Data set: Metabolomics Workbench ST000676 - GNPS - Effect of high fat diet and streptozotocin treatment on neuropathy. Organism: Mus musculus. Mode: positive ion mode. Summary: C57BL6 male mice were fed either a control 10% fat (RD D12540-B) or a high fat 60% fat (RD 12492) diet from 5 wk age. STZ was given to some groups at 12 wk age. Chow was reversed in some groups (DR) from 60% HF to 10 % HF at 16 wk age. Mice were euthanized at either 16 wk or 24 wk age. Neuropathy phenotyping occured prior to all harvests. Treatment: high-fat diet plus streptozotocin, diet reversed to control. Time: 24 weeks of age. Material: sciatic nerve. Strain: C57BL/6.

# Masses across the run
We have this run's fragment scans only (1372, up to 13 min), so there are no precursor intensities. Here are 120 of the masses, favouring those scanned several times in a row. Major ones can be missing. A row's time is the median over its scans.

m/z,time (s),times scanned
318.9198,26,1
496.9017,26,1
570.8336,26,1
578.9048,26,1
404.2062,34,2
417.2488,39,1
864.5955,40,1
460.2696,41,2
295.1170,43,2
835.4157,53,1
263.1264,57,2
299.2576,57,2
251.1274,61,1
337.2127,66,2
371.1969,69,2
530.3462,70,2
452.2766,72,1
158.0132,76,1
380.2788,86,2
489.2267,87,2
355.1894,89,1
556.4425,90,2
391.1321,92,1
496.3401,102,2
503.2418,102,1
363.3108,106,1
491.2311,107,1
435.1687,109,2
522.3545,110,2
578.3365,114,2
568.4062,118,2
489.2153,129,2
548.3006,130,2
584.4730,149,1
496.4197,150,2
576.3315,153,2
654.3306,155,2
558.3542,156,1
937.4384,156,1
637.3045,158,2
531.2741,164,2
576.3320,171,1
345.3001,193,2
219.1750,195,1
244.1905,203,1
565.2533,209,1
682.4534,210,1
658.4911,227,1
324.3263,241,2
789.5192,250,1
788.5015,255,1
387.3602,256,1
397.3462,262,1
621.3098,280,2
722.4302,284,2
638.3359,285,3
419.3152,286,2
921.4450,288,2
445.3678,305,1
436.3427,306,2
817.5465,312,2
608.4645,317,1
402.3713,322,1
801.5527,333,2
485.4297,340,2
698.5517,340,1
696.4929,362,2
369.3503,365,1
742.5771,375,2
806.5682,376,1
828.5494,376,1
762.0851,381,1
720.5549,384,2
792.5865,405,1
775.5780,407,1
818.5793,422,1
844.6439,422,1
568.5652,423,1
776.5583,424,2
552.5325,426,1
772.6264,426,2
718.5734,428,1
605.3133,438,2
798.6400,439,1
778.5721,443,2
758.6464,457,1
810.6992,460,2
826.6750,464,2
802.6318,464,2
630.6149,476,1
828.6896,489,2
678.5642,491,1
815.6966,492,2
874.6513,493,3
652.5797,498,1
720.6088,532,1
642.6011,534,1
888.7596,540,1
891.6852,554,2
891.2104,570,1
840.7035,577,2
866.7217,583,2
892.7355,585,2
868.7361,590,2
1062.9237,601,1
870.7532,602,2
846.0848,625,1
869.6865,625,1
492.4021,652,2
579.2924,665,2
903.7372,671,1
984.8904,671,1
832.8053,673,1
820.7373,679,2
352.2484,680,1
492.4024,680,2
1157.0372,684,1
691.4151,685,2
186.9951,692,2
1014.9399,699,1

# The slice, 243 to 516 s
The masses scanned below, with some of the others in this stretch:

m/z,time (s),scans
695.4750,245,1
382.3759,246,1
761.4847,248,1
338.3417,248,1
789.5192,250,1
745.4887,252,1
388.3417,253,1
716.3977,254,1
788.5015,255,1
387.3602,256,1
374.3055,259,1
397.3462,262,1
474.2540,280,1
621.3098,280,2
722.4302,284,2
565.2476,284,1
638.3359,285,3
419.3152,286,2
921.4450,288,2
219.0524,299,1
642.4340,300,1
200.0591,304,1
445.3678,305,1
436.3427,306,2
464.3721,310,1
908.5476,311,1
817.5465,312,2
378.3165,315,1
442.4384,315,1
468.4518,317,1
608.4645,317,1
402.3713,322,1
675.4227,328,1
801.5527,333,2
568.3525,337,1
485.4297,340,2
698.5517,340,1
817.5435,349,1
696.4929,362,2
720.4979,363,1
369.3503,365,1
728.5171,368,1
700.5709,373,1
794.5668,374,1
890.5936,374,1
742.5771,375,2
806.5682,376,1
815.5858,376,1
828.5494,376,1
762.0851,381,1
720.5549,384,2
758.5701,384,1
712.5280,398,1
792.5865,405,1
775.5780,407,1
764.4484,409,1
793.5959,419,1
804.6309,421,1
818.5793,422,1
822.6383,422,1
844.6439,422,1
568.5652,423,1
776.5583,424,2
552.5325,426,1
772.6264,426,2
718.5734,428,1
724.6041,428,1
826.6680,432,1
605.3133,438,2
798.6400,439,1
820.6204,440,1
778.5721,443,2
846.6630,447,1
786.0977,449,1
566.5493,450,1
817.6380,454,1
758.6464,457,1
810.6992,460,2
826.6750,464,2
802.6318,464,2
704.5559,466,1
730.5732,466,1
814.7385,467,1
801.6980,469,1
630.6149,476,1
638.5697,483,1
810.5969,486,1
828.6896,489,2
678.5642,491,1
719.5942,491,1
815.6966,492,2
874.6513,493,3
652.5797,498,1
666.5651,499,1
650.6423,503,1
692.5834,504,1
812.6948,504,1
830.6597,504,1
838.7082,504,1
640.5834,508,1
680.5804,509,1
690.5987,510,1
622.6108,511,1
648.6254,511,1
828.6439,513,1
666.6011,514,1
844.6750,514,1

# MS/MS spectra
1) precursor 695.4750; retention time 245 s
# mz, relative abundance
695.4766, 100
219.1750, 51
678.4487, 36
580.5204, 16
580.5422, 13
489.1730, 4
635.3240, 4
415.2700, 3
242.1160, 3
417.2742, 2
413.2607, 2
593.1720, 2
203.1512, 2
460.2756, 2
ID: Ion formula probably C40H63N4O6+.
Peak formulas, by exact mass:
- 219.1750 C15H23O+
- 415.2700 C23H35N4O3+
- 417.2742 C24H37N2O4+
- 678.4487 C40H60N3O6+ (NH3 lost)
- 695.4766 C40H63N4O6+ (precursor)

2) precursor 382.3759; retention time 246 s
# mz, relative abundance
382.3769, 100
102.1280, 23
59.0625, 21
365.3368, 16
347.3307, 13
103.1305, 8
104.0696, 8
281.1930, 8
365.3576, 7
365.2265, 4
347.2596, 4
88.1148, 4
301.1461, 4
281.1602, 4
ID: By mass alone: 104.0696 C4H10NO2+, 102.1280 C6H16N+. No formula scored well. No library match.

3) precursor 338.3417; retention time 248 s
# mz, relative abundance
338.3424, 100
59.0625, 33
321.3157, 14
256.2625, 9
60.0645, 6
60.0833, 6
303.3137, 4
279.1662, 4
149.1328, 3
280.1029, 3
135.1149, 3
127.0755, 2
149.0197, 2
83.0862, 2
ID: Ion formula probably C22H44NO+.

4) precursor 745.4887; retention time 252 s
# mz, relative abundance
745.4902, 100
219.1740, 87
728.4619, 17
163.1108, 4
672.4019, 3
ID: [M+NH4]+ of C44H61N3O6; best candidate, uncertain: CC(C)(C)c1cc(Cn2c(=O)n(Cc3cc(C(C)(C)C)c(O)c(C(C)(C)C)c3)c(=O)n(Cc3cc(C(C)(C)C)c(O)c(C(C)(C)C)c3)c2=O)ccc1O.
Peak formulas, by exact mass:
- 219.1740 C15H23O+
- 728.4619 C44H62N3O6+ (NH3 lost)
- 745.4902 C44H65N4O6+ (precursor)
Possible structures for C44H61N3O6 [M+NH4]+ (probability):
- CC(C)(C)c1cc(Cn2c(=O)n(Cc3cc(C(C)(C)C)c(O)c(C(C)(C)C)c3)c(=O)n(Cc3cc(C(C)(C)C)c(O)c(C(C)(C)C)c3)c2=O)ccc1O: 0.67
- other: 0.33

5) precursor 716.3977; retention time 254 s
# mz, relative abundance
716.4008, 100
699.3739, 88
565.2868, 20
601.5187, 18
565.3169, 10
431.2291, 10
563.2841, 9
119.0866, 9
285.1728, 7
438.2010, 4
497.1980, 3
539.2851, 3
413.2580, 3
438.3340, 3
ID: Neutral losses: NH3 to 699.3739. By mass alone: 119.0866 C9H11+. Tentative formulas, best first: C39H58NO11+, score 0.48. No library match.

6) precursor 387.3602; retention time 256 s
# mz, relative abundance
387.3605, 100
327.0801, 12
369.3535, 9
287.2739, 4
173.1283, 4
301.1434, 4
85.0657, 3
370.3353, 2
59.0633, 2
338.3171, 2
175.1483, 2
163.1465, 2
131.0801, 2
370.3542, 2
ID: Ion formula probably C27H47O+.

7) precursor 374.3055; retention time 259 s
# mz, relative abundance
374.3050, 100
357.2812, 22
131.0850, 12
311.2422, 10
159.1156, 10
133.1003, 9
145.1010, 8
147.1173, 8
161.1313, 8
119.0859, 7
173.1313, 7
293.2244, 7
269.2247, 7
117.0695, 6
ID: Ion formula probably C24H40NO2+. This scan alone may not settle the call.
Peak formulas, by exact mass:
- 117.0695 C9H9+
- 119.0859 C9H11+
- 131.0850 C10H11+
- 133.1003 C10H13+
- 145.1010 C11H13+
- 147.1173 C11H15+
- 161.1313 C12H17+
- 173.1313 C13H17+
- 269.2247 C20H29+ (C4H11NO2 lost)
- 293.2244 C22H29+
- 357.2812 C24H37O2+ (NH3 lost)
- 374.3050 C24H40NO2+ (precursor)

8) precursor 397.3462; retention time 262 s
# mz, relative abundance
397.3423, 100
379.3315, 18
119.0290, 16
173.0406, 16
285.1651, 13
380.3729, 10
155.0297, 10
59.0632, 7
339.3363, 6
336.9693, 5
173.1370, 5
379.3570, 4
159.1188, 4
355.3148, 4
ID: No formula scored well. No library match.

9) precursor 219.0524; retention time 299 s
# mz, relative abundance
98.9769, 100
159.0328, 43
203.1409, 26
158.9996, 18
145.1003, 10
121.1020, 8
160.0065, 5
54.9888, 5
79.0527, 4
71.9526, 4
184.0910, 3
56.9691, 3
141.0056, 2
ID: Likely metal adduct ion.

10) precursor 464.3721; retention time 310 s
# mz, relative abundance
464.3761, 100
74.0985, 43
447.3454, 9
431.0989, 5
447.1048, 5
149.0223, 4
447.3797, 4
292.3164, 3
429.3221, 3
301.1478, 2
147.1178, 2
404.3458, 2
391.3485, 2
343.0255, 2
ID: Ion formula probably C28H50NO4+. This scan alone may not settle the call.

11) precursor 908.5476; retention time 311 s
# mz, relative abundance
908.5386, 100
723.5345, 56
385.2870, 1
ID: Ion formula probably C52H79NO10P+. This scan alone may not settle the call.

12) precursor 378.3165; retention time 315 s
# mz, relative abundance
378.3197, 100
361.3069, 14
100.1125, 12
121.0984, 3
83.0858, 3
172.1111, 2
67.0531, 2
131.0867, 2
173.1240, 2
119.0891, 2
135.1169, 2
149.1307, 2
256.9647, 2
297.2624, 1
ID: By mass alone: 135.1169 C10H15+, 131.0867 C10H11+, 100.1125 C6H14N+, 83.0858 C6H11+. No formula scored well. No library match.

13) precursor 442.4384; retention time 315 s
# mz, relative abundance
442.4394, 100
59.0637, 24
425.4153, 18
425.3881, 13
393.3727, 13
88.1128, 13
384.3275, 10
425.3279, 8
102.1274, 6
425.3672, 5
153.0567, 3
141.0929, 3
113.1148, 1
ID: Neutral losses: NH3 to 425.4153. By mass alone: 102.1274 C6H16N+, 88.1128 C5H14N+. No formula scored well. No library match.

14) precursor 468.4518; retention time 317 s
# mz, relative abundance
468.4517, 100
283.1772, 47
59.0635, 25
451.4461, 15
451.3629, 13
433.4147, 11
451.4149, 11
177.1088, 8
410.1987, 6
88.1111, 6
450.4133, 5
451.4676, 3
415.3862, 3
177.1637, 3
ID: Neutral losses: H2O + NH3 to 433.4147. By mass alone: 88.1111 C5H14N+. No formula scored well. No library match.

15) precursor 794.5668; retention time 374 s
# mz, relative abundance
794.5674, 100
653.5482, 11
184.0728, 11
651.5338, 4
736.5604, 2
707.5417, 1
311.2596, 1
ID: Ion formula C45H81NO8P+; adduct and structure open.
Peak formulas, by exact mass:
- 184.0728 C5H15NO4P+
- 311.2596 C19H35O3+
- 736.5604 C43H79NO6P+ (C2H2O2 lost)
- 794.5674 C45H81NO8P+ (precursor)

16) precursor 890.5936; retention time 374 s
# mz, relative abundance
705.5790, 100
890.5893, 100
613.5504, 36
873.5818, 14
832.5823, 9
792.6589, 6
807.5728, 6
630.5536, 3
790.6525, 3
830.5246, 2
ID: Ion formula probably C50H85NO10P+. This scan alone may not settle the call.

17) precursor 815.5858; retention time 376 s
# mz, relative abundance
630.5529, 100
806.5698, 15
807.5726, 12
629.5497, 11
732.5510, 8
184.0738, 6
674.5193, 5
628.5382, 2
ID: Ion formula probably C44H84N2O9P+. Another ion of the same compound would help confirm this.
Peak formulas, by exact mass:
- 184.0738 C5H15NO4P+
- 732.5510 C40H79NO8P+ (C4H5NO lost)

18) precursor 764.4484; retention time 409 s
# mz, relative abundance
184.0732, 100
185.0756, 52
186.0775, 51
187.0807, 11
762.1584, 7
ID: Tentatively the lipid PS 35:7 (C41H66NO10P, [M+H]+).
Peak formulas, by exact mass:
- 184.0732 C5H15NO4P+
- 186.0775 C8H12NO4+

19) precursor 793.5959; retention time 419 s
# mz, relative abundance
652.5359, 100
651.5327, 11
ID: Ion formula probably C42H84N2O9P+. What was isolated is the M+2 isotope of that ion.

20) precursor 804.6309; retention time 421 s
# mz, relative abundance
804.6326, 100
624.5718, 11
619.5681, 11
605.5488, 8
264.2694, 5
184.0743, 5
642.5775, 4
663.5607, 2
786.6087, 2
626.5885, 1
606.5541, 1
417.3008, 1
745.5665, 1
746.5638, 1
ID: Neutral losses: C6H10O5 to 642.5775, C6H12O6 to 624.5718. No formula scored well. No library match.

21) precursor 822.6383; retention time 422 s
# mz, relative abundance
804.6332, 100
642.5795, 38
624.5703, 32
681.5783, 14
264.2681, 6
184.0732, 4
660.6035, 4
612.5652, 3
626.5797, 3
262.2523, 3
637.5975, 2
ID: [M+H]+ of HexCer 42:4;O3, C48H87NO9.
Peak formulas, by exact mass:
- 264.2681 C18H34N+
- 624.5703 C42H74NO2+ (C6H14O7 lost)
- 642.5795 C42H76NO3+ (C6H12O6 lost)
- 681.5783 C45H77O4+
- 804.6332 C48H86NO8+ (H2O lost)

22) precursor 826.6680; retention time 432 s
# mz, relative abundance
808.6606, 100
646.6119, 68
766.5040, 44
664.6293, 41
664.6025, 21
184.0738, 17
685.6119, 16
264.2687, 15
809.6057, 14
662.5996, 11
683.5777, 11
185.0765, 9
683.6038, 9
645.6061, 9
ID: Ion formula probably C48H92NO9+. This scan alone may not settle the call.
Peak formulas, by exact mass:
- 264.2687 C18H34N+
- 646.6119 C42H80NO3+ (C6H12O6 lost)
- 662.5996 C46H78O2+•
- 664.6025 C45H78NO2+
- 683.5777 C41H79O7+ (C7H13NO2 lost)
- 685.6119 C45H81O4+
- 808.6606 C48H90NO8+ (H2O lost)

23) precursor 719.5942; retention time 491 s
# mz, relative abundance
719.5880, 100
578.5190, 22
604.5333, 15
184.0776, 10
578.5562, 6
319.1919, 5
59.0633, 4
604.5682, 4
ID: Ion formula probably C43H79N2O6+. Another ion of the same compound would help confirm this.

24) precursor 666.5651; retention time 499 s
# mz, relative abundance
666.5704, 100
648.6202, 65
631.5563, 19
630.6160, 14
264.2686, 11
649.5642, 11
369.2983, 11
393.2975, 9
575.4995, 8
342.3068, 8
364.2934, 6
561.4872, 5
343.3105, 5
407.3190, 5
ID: Ion formula probably C40H76NO6+. This spectrum alone may not be enough to confirm it.

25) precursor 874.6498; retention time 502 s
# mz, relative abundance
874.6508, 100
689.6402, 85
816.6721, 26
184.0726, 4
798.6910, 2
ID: Fragments are those of a phosphatidylserine. Mass fits PS 42:1, C48H92NO10P, as [M+H]+.

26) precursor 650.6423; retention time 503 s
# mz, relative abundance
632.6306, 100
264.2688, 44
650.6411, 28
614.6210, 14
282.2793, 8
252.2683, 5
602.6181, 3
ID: ceramide; Cer 18:1;O2/24:0; C42H83NO3; [M+H]+.
Peak formulas, by exact mass:
- 252.2683 C17H34N+
- 264.2688 C18H34N+
- 282.2793 C18H36NO+
- 614.6210 C42H80NO+ (2 H2O lost)
- 632.6306 C42H82NO2+ (H2O lost)
- 650.6411 C42H84NO3+ (precursor)

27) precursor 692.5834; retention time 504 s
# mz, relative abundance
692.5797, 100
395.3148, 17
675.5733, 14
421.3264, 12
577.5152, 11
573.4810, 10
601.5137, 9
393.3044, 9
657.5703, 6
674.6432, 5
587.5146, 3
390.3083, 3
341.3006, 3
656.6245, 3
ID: Ion formula C42H78NO6+; adduct and structure open. This scan alone may not settle the call.

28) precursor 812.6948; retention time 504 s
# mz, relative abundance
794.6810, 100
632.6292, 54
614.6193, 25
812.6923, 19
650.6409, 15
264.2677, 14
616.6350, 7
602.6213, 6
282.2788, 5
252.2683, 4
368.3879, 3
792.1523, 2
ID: Ion formula C48H94NO8+; adduct and structure open. Class: Sphingolipids.
Peak formulas, by exact mass:
- 264.2677 C18H34N+
- 282.2788 C18H36NO+
- 602.6213 C41H80NO+
- 614.6193 C42H80NO+ (C6H14O7 lost)
- 616.6350 C42H82NO+ (C6H12O7 lost)
- 632.6292 C46H80+•
- 650.6409 C42H84NO3+ (C6H10O5 lost)
- 794.6810 C48H92NO7+ (H2O lost)
- 812.6923 C48H94NO8+ (precursor)

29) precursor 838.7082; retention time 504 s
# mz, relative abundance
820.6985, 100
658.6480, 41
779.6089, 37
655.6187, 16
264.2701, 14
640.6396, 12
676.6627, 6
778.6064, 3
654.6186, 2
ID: Ion C50H96NO8+, likely [M+H]+ of C50H95NO8; structure open. Class: Sphingolipids.
Peak formulas, by exact mass:
- 264.2701 C18H34N+
- 640.6396 C44H82NO+ (C6H14O7 lost)
- 655.6187 C41H83O5+ (C9H13NO3 lost)
- 658.6480 C44H84NO2+ (C6H12O6 lost)
- 676.6627 C44H86NO3+ (C6H10O5 lost)
- 820.6985 C50H94NO7+ (H2O lost)

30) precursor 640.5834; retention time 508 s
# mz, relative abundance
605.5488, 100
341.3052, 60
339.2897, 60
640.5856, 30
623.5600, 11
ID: Fragments are those of a diacylglycerol. Mass fits DG 18:0_18:1, C39H74O5, as [M+NH4]+. Chain lengths come from the fragments; sn-positions and double-bond positions are open.
Peak formulas, by exact mass:
- 339.2897 C21H39O3+
- 341.3052 C21H41O3+
- 605.5488 C39H73O4+ (H2O + NH3 lost)
- 623.5600 C39H75O5+ (NH3 lost)
- 640.5856 C39H78NO5+ (precursor)

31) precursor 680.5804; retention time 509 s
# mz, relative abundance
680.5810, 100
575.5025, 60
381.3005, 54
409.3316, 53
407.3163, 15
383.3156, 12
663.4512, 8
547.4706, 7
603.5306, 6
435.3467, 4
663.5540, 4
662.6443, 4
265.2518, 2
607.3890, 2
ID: [M+NH4]+ of TG 38:2, C41H74O6 (rule-based lipid annotation).
Peak formulas, by exact mass:
- 381.3005 C23H41O4+
- 383.3156 C23H43O4+
- 407.3163 C25H43O4+
- 409.3316 C25H45O4+
- 435.3467 C27H47O4+
- 547.4706 C35H63O4+ (C6H15NO2 lost)
- 575.5025 C37H67O4+ (C4H11NO2 lost)
- 603.5306 C39H71O4+ (C2H7NO2 lost)
- 663.5540 C41H75O6+ (NH3 lost)
- 680.5810 C41H78NO6+ (precursor)

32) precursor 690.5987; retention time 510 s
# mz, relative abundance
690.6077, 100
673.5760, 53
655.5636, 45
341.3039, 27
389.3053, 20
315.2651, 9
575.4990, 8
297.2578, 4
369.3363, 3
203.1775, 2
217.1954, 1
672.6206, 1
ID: Lipid: DG 18:0_22:4 (C43H76O5, [M+NH4]+). Double-bond positions are not determined.
Peak formulas, by exact mass:
- 297.2578 C22H33+
- 341.3039 C21H41O3+
- 369.3363 C23H45O3+
- 389.3053 C25H41O3+
- 655.5636 C43H75O4+ (H2O + NH3 lost)
- 673.5760 C43H77O5+ (NH3 lost)
- 690.6077 C43H80NO5+ (precursor)

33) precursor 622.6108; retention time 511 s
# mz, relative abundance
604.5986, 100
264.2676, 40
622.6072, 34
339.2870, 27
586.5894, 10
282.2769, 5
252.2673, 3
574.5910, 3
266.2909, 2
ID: Fragments are those of a ceramide. Mass fits Cer 18:1;O2/22:0, C40H79NO3, as [M+H]+.
Peak formulas, by exact mass:
- 264.2676 C18H34N+
- 339.2870 C21H39O3+
- 586.5894 C40H76NO+ (2 H2O lost)
- 604.5986 C40H78NO2+ (H2O lost)
- 622.6072 C40H80NO3+ (precursor)

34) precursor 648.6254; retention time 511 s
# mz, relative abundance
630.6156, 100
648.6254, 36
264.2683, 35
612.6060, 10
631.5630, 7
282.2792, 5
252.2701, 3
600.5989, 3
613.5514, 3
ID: Level 3: Cer 18:1;O2/24:1 | C42H81NO3 | [M+H]+.
Peak formulas, by exact mass:
- 264.2683 C18H34N+
- 282.2792 C18H36NO+
- 612.6060 C42H78NO+ (2 H2O lost)
- 630.6156 C42H80NO2+ (H2O lost)
- 648.6254 C42H82NO3+ (precursor)

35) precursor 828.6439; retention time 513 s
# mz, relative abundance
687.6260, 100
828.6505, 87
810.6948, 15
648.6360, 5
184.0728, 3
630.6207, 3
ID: Fragments are those of a phosphatidylethanolamine. Mass fits PE 42:2, C47H90NO8P, as [M+H]+.
Peak formulas, by exact mass:
- 687.6260 C45H83O4+ (C2H8NO4P lost)
- 828.6505 C47H91NO8P+ (precursor)

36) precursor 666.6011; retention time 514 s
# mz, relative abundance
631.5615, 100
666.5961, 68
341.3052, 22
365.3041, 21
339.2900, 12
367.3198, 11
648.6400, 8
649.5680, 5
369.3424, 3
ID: diacylglycerol; DG 38:2; C41H76O5; [M+NH4]+.
Peak formulas, by exact mass:
- 339.2900 C21H39O3+
- 341.3052 C21H41O3+
- 365.3041 C23H41O3+
- 367.3198 C23H43O3+
- 631.5615 C41H75O4+ (H2O + NH3 lost)
- 666.5961 C41H80NO5+ (precursor)

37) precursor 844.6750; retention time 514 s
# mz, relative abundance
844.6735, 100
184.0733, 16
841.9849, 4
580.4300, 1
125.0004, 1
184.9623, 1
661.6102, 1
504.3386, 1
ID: phosphatidylcholine; PC 40:1; C48H94NO8P; [M+H]+.
Peak formulas, by exact mass:
- 125.0004 C2H6O4P+
- 184.0733 C5H15NO4P+
- 580.4300 C30H63NO7P+
- 844.6735 C48H95NO8P+ (precursor)

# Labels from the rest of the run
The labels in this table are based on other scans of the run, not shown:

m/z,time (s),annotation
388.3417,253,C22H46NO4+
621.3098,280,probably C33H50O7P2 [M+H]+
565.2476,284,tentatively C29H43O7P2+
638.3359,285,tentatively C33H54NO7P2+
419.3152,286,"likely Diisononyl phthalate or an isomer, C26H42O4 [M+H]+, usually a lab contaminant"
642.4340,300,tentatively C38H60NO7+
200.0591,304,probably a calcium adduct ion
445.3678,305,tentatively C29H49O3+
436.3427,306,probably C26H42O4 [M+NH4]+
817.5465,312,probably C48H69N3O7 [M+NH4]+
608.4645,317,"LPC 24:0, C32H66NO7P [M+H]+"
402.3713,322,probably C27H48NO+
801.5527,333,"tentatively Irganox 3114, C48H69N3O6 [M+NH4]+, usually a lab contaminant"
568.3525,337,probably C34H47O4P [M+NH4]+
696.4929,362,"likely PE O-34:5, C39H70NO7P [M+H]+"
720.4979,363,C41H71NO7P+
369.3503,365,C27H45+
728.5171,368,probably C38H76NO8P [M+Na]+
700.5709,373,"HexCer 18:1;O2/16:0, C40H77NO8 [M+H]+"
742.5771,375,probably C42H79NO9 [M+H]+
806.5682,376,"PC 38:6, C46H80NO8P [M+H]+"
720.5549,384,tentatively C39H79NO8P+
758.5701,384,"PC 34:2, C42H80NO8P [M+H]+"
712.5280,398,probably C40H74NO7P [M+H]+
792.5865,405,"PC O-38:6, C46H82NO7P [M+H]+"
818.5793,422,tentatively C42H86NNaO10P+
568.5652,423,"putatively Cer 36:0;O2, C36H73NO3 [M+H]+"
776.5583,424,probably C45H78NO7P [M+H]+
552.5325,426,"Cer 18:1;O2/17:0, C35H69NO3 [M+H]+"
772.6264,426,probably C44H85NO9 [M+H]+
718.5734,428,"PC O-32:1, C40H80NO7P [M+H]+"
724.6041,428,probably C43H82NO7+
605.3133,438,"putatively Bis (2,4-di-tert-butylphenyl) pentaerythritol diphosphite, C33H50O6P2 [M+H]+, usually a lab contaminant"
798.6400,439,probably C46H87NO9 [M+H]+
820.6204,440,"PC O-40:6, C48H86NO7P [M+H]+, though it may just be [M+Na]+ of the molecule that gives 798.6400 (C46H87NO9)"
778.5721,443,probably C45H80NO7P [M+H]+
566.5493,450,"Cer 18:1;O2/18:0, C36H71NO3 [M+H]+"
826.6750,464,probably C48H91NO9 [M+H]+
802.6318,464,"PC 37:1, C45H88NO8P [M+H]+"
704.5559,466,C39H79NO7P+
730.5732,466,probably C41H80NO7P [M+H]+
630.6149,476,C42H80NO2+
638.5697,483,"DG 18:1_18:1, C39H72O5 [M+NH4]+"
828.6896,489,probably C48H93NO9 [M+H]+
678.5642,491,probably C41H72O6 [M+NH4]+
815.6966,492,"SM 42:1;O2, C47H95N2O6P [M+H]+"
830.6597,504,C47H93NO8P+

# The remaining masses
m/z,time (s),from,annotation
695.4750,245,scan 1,tentatively C40H63N4O6+
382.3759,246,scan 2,no label
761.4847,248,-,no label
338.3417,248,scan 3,tentatively C22H44NO+
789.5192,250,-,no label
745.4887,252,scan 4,"tentatively CC(C)(C)c1cc(Cn2c(=O)n(Cc3cc(C(C)(C)C)c(O)c(C(C)(C)C)c3)c(=O)n(Cc3cc(C(C)(C)C)c(O)c(C(C)(C)C)c3)c2=O)ccc1O, C44H61N3O6 [M+NH4]+, usually a lab contaminant"
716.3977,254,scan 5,no label
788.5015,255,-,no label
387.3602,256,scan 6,tentatively C27H47O+
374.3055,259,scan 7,tentatively C24H40NO2+
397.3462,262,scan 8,no label
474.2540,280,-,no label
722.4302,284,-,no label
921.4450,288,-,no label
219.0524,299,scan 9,probably a metal adduct ion
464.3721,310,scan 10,tentatively C28H50NO4+
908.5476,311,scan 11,tentatively C52H79NO10P+
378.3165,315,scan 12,no label
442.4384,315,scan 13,no label
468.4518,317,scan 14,no label
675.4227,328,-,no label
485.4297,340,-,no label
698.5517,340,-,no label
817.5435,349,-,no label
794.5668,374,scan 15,C45H81NO8P+
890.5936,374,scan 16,tentatively C50H85NO10P+
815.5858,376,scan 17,tentatively C44H84N2O9P+
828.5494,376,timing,probably [M+Na]+ of the molecule that gives 806.5682 (PC 38:6)
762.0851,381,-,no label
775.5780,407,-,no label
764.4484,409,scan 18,"tentatively PS 35:7, C41H66NO10P [M+H]+"
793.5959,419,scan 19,perhaps an isotope peak of C42H84N2O9P+
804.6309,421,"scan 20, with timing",probably [M+H-H2O]+ of the molecule that gives 822.6383 (HexCer 42:4;O3)
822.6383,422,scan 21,"HexCer 42:4;O3, C48H87NO9 [M+H]+"
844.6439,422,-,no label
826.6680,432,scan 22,tentatively C48H92NO9+
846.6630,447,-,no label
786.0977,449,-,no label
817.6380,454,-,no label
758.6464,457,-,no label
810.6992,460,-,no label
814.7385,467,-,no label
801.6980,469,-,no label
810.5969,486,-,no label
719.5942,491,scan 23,tentatively C43H79N2O6+
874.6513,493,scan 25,"PS 42:1, C48H92NO10P [M+H]+"
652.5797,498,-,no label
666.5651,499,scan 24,tentatively C40H76NO6+
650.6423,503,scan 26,"Cer 18:1;O2/24:0, C42H83NO3 [M+H]+"
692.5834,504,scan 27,probably C42H78NO6+
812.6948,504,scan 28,C48H94NO8+
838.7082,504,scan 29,probably C50H95NO8 [M+H]+
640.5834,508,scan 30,"DG 18:0_18:1, C39H74O5 [M+NH4]+"
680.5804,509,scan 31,"TG 38:2, C41H74O6 [M+NH4]+"
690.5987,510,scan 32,"DG 18:0_22:4, C43H76O5 [M+NH4]+"
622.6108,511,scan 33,"Cer 18:1;O2/22:0, C40H79NO3 [M+H]+"
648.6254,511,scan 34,"Cer 18:1;O2/24:1, C42H81NO3 [M+H]+"
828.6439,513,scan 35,"PE 42:2, C47H90NO8P [M+H]+"
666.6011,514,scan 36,"DG 38:2, C41H76O5 [M+NH4]+"
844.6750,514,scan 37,"PC 40:1, C48H94NO8P [M+H]+"

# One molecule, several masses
- At 376 s, 2 masses probably come from one molecule, PC 38:6 (C46H80NO8P): 806.5682 [M+H]+ and 828.5494 [M+Na]+.
- At 422 s, 2 masses probably come from one molecule, HexCer 42:4;O3 (C48H87NO9): 822.6383 [M+H]+ and 804.6309 [M+H-H2O]+.